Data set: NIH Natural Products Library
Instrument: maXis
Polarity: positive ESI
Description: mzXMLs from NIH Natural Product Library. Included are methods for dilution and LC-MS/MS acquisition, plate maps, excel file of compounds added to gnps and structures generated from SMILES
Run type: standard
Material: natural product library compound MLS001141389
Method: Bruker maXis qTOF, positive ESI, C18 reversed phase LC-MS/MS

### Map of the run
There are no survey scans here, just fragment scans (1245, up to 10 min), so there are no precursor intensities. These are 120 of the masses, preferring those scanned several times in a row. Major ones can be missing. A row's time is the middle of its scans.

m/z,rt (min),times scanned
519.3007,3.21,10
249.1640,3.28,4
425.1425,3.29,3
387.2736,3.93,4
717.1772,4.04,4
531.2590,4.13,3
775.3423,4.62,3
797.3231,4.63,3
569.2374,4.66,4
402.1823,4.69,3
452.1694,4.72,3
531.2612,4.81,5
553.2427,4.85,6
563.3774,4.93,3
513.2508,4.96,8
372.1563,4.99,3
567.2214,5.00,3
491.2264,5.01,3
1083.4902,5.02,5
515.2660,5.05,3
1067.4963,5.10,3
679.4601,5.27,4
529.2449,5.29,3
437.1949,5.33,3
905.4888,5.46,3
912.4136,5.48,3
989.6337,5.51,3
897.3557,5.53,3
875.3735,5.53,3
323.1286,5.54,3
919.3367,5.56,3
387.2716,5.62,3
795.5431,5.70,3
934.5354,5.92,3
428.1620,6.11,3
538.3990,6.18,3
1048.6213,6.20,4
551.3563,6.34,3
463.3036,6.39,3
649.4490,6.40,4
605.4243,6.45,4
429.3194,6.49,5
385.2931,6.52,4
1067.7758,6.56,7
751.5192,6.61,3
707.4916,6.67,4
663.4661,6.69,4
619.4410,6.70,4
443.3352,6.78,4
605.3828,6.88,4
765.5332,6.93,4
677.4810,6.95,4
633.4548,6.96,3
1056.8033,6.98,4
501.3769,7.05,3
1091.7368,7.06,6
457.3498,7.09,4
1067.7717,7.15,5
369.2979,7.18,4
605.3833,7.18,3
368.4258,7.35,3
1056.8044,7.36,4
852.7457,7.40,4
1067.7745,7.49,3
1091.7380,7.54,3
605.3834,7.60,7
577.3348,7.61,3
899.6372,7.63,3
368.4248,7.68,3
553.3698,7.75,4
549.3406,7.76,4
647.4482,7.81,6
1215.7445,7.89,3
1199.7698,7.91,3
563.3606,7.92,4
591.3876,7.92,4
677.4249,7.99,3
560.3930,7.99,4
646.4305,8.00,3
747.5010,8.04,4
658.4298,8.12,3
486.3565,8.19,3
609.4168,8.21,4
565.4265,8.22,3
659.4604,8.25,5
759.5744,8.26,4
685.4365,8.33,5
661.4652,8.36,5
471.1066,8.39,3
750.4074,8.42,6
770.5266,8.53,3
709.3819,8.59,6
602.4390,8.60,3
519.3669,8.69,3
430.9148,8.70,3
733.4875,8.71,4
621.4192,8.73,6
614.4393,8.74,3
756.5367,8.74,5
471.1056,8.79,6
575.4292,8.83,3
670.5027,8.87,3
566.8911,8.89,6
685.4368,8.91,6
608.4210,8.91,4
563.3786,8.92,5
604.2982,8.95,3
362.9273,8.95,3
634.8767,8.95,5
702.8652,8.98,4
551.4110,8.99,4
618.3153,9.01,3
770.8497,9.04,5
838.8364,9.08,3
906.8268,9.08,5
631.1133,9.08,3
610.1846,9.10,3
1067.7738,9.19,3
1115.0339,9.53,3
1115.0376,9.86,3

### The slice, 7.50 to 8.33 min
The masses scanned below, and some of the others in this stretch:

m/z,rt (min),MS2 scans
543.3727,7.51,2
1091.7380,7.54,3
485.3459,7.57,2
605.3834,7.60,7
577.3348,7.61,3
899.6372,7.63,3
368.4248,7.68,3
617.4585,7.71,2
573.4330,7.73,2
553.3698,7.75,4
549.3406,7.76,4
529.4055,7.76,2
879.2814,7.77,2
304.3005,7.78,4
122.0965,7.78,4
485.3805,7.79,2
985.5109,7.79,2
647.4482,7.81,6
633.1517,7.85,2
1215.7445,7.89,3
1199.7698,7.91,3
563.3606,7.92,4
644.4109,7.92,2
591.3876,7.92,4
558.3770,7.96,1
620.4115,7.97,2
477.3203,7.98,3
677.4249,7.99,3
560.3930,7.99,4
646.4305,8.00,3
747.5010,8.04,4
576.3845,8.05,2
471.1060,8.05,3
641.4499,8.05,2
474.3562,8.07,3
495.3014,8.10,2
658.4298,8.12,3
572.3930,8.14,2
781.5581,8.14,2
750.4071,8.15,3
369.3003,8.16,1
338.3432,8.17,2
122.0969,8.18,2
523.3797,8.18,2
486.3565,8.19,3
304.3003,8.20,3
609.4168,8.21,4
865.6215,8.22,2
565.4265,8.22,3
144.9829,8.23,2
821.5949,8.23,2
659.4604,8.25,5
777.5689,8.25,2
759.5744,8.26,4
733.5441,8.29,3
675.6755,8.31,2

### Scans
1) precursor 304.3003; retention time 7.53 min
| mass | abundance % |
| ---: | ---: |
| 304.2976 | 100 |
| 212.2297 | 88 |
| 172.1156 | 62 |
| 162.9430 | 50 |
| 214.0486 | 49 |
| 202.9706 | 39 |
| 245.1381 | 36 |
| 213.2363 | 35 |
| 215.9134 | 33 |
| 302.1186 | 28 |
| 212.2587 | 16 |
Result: Best ion formula, uncertain: C21H38N+. This scan alone may not settle the call. Much of the strong signal is not assigned to this ion.

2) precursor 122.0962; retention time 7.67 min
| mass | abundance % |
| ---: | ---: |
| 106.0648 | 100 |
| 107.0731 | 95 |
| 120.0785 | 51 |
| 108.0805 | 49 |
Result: [M+H]+ of C8H11N; best candidate, uncertain: N,N-Dimethylaniline, CN(C)c1ccccc1. Estimated probability 0.59. Class: Pyridines and derivatives.
Annotated peaks:
- 108.0805: C7H10N+ (CH2 lost)
- 106.0648: C7H8N+ (CH4 lost)
Candidates for C8H11N [M+H]+, with the chance of each:
- N,N-Dimethylaniline, CN(C)c1ccccc1 0.59
- 2,4,6-Trimethylpyridine, Cc1cc(C)nc(C)c1 0.05
- something else 0.36

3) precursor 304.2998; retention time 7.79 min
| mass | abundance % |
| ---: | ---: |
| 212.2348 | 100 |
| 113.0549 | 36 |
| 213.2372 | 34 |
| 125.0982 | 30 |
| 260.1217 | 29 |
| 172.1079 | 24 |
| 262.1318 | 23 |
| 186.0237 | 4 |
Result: Best ion formula, uncertain: C21H38N+. Much of the strong signal is not assigned to this ion.

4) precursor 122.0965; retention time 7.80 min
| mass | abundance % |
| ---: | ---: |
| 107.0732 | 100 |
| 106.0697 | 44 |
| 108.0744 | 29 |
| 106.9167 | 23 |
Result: Likely formula C8H11N ([M+H]+, ion C8H12N+). Estimated probability 0.99.
Candidates for C8H11N [M+H]+, with the chance of each:
- N,N-Dimethylaniline, CN(C)c1ccccc1 0.48
- something else 0.52

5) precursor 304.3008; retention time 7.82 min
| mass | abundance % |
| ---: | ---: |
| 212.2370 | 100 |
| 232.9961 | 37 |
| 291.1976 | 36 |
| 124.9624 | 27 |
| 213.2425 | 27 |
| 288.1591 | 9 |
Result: Tentatively Benzododecinium, CCCCCCCCCCCC[N+](C)(C)Cc1ccccc1 or a related isomer (C21H38N, [M]+).

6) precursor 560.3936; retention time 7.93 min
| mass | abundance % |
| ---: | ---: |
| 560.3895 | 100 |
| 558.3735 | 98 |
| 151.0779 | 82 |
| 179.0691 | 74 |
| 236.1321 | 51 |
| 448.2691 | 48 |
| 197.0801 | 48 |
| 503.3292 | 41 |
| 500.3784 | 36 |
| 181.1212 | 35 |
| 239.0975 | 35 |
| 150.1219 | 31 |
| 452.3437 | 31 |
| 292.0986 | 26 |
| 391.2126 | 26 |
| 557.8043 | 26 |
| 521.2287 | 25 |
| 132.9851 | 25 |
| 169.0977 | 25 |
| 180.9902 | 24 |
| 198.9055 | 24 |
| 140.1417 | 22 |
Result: Best ion formula, uncertain: C31H55NNaO6+. This scan alone may not settle the call.

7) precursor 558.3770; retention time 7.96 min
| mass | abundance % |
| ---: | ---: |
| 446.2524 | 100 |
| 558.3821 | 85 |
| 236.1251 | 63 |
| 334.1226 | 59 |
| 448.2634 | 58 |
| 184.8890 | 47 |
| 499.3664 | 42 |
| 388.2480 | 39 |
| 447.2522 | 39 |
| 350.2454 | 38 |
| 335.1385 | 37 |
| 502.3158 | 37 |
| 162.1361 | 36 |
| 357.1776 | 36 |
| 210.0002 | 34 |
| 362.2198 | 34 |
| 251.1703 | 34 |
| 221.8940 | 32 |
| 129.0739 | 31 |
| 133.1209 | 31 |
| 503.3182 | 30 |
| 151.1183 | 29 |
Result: Precursor loses C4H8 to 502.3158. Low-mass fragments fit 133.1209 C7H17O2+. Formula: undetermined. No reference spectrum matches.

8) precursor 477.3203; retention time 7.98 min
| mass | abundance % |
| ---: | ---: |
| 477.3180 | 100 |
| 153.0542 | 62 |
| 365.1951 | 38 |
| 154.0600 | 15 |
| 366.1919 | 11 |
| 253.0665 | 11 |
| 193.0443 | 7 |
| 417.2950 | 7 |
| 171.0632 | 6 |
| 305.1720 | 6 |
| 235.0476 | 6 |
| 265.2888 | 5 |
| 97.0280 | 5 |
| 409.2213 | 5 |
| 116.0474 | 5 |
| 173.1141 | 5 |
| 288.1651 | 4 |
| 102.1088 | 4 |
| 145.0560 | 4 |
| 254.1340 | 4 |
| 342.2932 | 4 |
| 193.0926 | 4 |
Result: Likely formula C26H46O6 ([M+Na]+, ion C26H46NaO6+). This scan alone may not settle the call. Estimated probability 0.82.
Annotated peaks:
- 477.3180: C26H46NaO6+ (precursor)
- 417.2950: C24H42NaO4+ (C2H4O2 lost)
- 365.1951: C18H30NaO6+
- 305.1720: C16H26NaO4+
- 265.2888: C19H37+
- 171.0632: C6H12NaO4+

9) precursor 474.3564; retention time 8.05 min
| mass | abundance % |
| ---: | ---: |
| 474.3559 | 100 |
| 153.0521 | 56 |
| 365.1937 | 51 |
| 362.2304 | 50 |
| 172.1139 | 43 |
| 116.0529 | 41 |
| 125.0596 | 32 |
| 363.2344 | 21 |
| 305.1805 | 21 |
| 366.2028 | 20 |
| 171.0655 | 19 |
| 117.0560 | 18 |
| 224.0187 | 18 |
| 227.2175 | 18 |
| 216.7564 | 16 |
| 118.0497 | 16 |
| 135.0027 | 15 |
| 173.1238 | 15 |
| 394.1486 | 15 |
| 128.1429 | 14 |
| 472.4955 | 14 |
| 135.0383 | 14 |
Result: Low-mass fragments fit 128.1429 C8H18N+, 118.0497 C4H8NO3+. Formula: undetermined. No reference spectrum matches.

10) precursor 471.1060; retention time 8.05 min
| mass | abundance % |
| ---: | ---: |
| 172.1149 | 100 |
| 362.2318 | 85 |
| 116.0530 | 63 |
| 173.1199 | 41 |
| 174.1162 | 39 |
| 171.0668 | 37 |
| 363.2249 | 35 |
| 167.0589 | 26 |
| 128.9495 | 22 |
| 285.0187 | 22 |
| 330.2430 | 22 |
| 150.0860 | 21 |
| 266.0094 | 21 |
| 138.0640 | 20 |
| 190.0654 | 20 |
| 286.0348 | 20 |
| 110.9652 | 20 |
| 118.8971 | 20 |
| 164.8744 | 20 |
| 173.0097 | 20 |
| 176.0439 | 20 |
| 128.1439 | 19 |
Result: Low-mass fragments fit 128.1439 C8H18N+. Formula: undetermined. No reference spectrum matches.

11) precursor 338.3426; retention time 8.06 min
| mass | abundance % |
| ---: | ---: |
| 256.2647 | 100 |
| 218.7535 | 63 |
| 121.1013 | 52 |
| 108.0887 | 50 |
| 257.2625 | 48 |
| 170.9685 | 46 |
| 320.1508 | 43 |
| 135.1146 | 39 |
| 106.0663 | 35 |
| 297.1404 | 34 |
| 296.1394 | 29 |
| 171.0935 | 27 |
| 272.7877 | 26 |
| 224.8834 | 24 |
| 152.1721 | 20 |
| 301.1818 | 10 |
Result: Best ion formula, uncertain: C22H44NO+. This scan alone may not settle the call. Much of the strong signal is not assigned to this ion.

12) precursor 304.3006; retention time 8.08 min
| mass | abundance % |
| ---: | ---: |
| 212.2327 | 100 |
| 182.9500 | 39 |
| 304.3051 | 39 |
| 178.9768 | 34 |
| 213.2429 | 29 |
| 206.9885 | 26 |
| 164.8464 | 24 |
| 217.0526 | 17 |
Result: Best ion formula, uncertain: C21H38N+. Much of the strong signal is not assigned to this ion.

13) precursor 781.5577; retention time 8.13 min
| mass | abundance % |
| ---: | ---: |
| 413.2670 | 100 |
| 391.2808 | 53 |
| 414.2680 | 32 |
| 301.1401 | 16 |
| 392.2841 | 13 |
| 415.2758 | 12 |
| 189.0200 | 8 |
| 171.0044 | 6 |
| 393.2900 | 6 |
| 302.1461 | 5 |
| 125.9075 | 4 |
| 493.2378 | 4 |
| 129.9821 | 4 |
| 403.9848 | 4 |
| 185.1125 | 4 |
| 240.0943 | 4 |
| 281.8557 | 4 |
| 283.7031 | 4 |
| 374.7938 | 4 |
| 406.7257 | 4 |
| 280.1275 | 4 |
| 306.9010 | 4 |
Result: Best ion formula, uncertain: C48H77O8+. This ion alone may not settle the call. Estimated probability 0.61.
Annotated peaks:
- 413.2670: C26H37O4+
- 391.2808: C24H39O4+

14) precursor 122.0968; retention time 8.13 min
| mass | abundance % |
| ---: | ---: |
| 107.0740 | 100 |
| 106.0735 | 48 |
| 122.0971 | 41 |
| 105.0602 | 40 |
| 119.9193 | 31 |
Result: Best ion formula, uncertain: C8H12N+.

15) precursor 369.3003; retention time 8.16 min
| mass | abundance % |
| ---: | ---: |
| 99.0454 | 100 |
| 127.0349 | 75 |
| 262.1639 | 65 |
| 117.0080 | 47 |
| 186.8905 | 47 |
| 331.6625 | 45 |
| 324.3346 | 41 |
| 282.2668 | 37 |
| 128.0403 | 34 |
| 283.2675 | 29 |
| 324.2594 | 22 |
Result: Likely formula C22H40O4 ([M+H]+, ion C22H41O4+).

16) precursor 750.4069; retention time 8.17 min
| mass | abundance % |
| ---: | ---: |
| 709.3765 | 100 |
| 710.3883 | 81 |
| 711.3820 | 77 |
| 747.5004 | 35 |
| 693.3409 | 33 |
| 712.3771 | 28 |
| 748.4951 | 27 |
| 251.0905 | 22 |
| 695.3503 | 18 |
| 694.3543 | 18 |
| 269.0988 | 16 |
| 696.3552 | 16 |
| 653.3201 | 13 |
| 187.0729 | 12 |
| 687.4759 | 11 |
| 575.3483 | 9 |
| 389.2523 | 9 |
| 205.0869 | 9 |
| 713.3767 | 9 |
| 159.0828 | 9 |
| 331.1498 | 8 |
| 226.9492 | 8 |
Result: Formula candidates: C39H60NO13+, score 0.10. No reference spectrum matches.

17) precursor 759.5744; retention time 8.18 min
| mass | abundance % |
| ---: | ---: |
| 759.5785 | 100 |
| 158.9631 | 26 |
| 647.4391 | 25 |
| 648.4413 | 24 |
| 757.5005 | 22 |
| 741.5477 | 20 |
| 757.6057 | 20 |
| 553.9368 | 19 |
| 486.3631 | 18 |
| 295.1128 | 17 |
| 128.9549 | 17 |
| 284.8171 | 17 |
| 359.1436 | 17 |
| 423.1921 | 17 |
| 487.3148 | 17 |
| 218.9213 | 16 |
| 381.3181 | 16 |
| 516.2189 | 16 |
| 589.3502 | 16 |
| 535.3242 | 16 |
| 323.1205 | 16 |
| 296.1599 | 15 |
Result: Best ion formula, uncertain: C44H80NaO8+. This scan alone may not settle the call. Much of the strong signal is not assigned to this ion.

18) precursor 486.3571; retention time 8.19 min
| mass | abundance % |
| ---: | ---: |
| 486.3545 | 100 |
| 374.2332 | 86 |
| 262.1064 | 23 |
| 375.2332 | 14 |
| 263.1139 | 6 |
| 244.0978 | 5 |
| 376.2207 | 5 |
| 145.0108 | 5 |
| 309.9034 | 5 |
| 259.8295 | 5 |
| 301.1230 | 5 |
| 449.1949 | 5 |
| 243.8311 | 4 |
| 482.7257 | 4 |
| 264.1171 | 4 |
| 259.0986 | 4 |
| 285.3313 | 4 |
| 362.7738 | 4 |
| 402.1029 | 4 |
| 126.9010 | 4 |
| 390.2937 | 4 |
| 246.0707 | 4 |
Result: Formula candidates: C30H48NO4+, score 0.28. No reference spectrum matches.

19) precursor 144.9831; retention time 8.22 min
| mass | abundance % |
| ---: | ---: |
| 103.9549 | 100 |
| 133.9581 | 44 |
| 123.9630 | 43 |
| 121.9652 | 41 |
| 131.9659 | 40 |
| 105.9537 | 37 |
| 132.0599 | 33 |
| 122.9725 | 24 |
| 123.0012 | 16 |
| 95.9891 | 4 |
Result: Reads as inorganic or metal-containing ion. Estimated probability 0.80.

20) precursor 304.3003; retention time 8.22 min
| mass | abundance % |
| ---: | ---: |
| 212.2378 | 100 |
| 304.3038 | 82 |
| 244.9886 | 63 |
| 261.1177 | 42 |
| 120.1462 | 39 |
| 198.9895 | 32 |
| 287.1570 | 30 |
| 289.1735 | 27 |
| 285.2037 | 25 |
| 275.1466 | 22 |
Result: Best ion formula, uncertain: C21H38N+. Much of the strong signal is not assigned to this ion.

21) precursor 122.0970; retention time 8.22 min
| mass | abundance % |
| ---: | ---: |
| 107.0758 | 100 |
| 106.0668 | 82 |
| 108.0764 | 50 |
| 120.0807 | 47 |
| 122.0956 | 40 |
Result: The ion is C8H12N+. This scan alone may not settle the call.

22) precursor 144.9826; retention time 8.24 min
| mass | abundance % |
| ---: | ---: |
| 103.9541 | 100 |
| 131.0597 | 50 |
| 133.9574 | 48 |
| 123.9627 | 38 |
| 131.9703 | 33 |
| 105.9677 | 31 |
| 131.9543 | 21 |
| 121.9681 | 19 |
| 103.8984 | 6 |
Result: Best ion formula, uncertain: C5H2N2NaS+. This scan alone may not settle the call. Much of the strong signal is not assigned to this ion.

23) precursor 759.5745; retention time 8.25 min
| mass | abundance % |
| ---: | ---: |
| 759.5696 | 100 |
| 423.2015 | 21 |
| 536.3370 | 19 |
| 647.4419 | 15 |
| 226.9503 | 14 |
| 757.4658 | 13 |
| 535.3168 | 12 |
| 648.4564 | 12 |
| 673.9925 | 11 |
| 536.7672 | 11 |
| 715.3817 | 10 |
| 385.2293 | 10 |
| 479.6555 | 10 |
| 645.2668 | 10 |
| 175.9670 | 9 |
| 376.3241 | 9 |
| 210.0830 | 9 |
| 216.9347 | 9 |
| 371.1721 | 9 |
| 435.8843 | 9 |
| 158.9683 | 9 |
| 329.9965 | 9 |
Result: Best ion formula, uncertain: C44H80NaO8+. This scan alone may not settle the call.

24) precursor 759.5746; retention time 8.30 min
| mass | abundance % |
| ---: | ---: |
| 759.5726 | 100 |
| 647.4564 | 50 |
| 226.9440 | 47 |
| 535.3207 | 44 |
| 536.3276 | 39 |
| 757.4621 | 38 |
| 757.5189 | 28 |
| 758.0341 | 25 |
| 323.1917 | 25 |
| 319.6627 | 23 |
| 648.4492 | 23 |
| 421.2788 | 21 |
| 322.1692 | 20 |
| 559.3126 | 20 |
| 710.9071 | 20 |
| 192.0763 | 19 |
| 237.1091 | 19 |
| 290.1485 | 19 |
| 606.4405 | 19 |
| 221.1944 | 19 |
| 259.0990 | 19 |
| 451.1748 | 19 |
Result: Best ion formula, uncertain: C44H80NaO8+. This scan alone may not settle the call.

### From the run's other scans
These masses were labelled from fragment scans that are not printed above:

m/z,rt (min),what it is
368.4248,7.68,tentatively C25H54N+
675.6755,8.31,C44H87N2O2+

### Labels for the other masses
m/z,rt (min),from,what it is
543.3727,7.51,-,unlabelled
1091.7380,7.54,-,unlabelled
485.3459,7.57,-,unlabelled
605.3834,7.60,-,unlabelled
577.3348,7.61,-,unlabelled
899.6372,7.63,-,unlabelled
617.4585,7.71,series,"probably a PEG-type polymer or detergent, in a series 44.026 Da apart in neutral mass"
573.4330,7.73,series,"probably a PEG-type polymer or detergent, in a series 44.026 Da apart in neutral mass"
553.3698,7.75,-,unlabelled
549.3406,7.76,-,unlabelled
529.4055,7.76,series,"probably a PEG-type polymer or detergent, in a series 44.026 Da apart in neutral mass"
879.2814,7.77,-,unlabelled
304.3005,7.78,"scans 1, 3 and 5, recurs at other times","tentatively Benzododecinium or an isomer, C21H38N [M]+, usually a lab contaminant (perhaps background, or a peak's tail)"
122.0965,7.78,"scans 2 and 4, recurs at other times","tentatively N,N-Dimethylaniline, C8H11N [M+H]+, usually a lab contaminant (perhaps background, or a peak's tail)"
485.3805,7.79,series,"probably a PEG-type polymer or detergent, in a series 44.026 Da apart in neutral mass"
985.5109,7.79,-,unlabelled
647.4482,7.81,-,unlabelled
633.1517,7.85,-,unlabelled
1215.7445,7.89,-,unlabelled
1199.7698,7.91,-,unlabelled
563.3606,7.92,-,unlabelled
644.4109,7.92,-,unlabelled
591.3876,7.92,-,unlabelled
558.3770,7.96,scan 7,unlabelled
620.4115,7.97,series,"probably a PEG-type polymer or detergent, in a series 44.026 Da apart in neutral mass"
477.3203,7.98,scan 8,probably C26H46O6 [M+Na]+
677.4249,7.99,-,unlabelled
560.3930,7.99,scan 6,tentatively C31H55NNaO6+
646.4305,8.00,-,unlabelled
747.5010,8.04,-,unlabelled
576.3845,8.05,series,"probably a PEG-type polymer or detergent, in a series 44.026 Da apart in neutral mass"
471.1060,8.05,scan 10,unlabelled
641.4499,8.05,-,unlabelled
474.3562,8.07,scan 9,unlabelled
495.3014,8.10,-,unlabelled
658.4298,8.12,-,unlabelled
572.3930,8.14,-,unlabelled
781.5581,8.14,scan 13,tentatively C48H77O8+
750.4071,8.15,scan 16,unlabelled
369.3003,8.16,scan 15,probably C22H40O4 [M+H]+
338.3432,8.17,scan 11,tentatively C22H44NO+ (the spectrum may be mixed)
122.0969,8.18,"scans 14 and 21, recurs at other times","tentatively C8H12N+ (perhaps background, or a peak's tail)"
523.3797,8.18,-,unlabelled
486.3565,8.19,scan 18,unlabelled
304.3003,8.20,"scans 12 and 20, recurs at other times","tentatively C21H38N+ (the spectrum may be mixed) (perhaps background, or a peak's tail)"
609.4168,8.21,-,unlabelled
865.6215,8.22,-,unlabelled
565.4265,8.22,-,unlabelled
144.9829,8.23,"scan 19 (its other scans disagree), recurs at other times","probably an inorganic or metal-containing ion (perhaps background, or a peak's tail)"
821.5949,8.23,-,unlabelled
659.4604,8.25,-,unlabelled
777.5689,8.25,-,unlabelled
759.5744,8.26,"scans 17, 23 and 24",tentatively C44H80NaO8+ (the spectrum may be mixed)
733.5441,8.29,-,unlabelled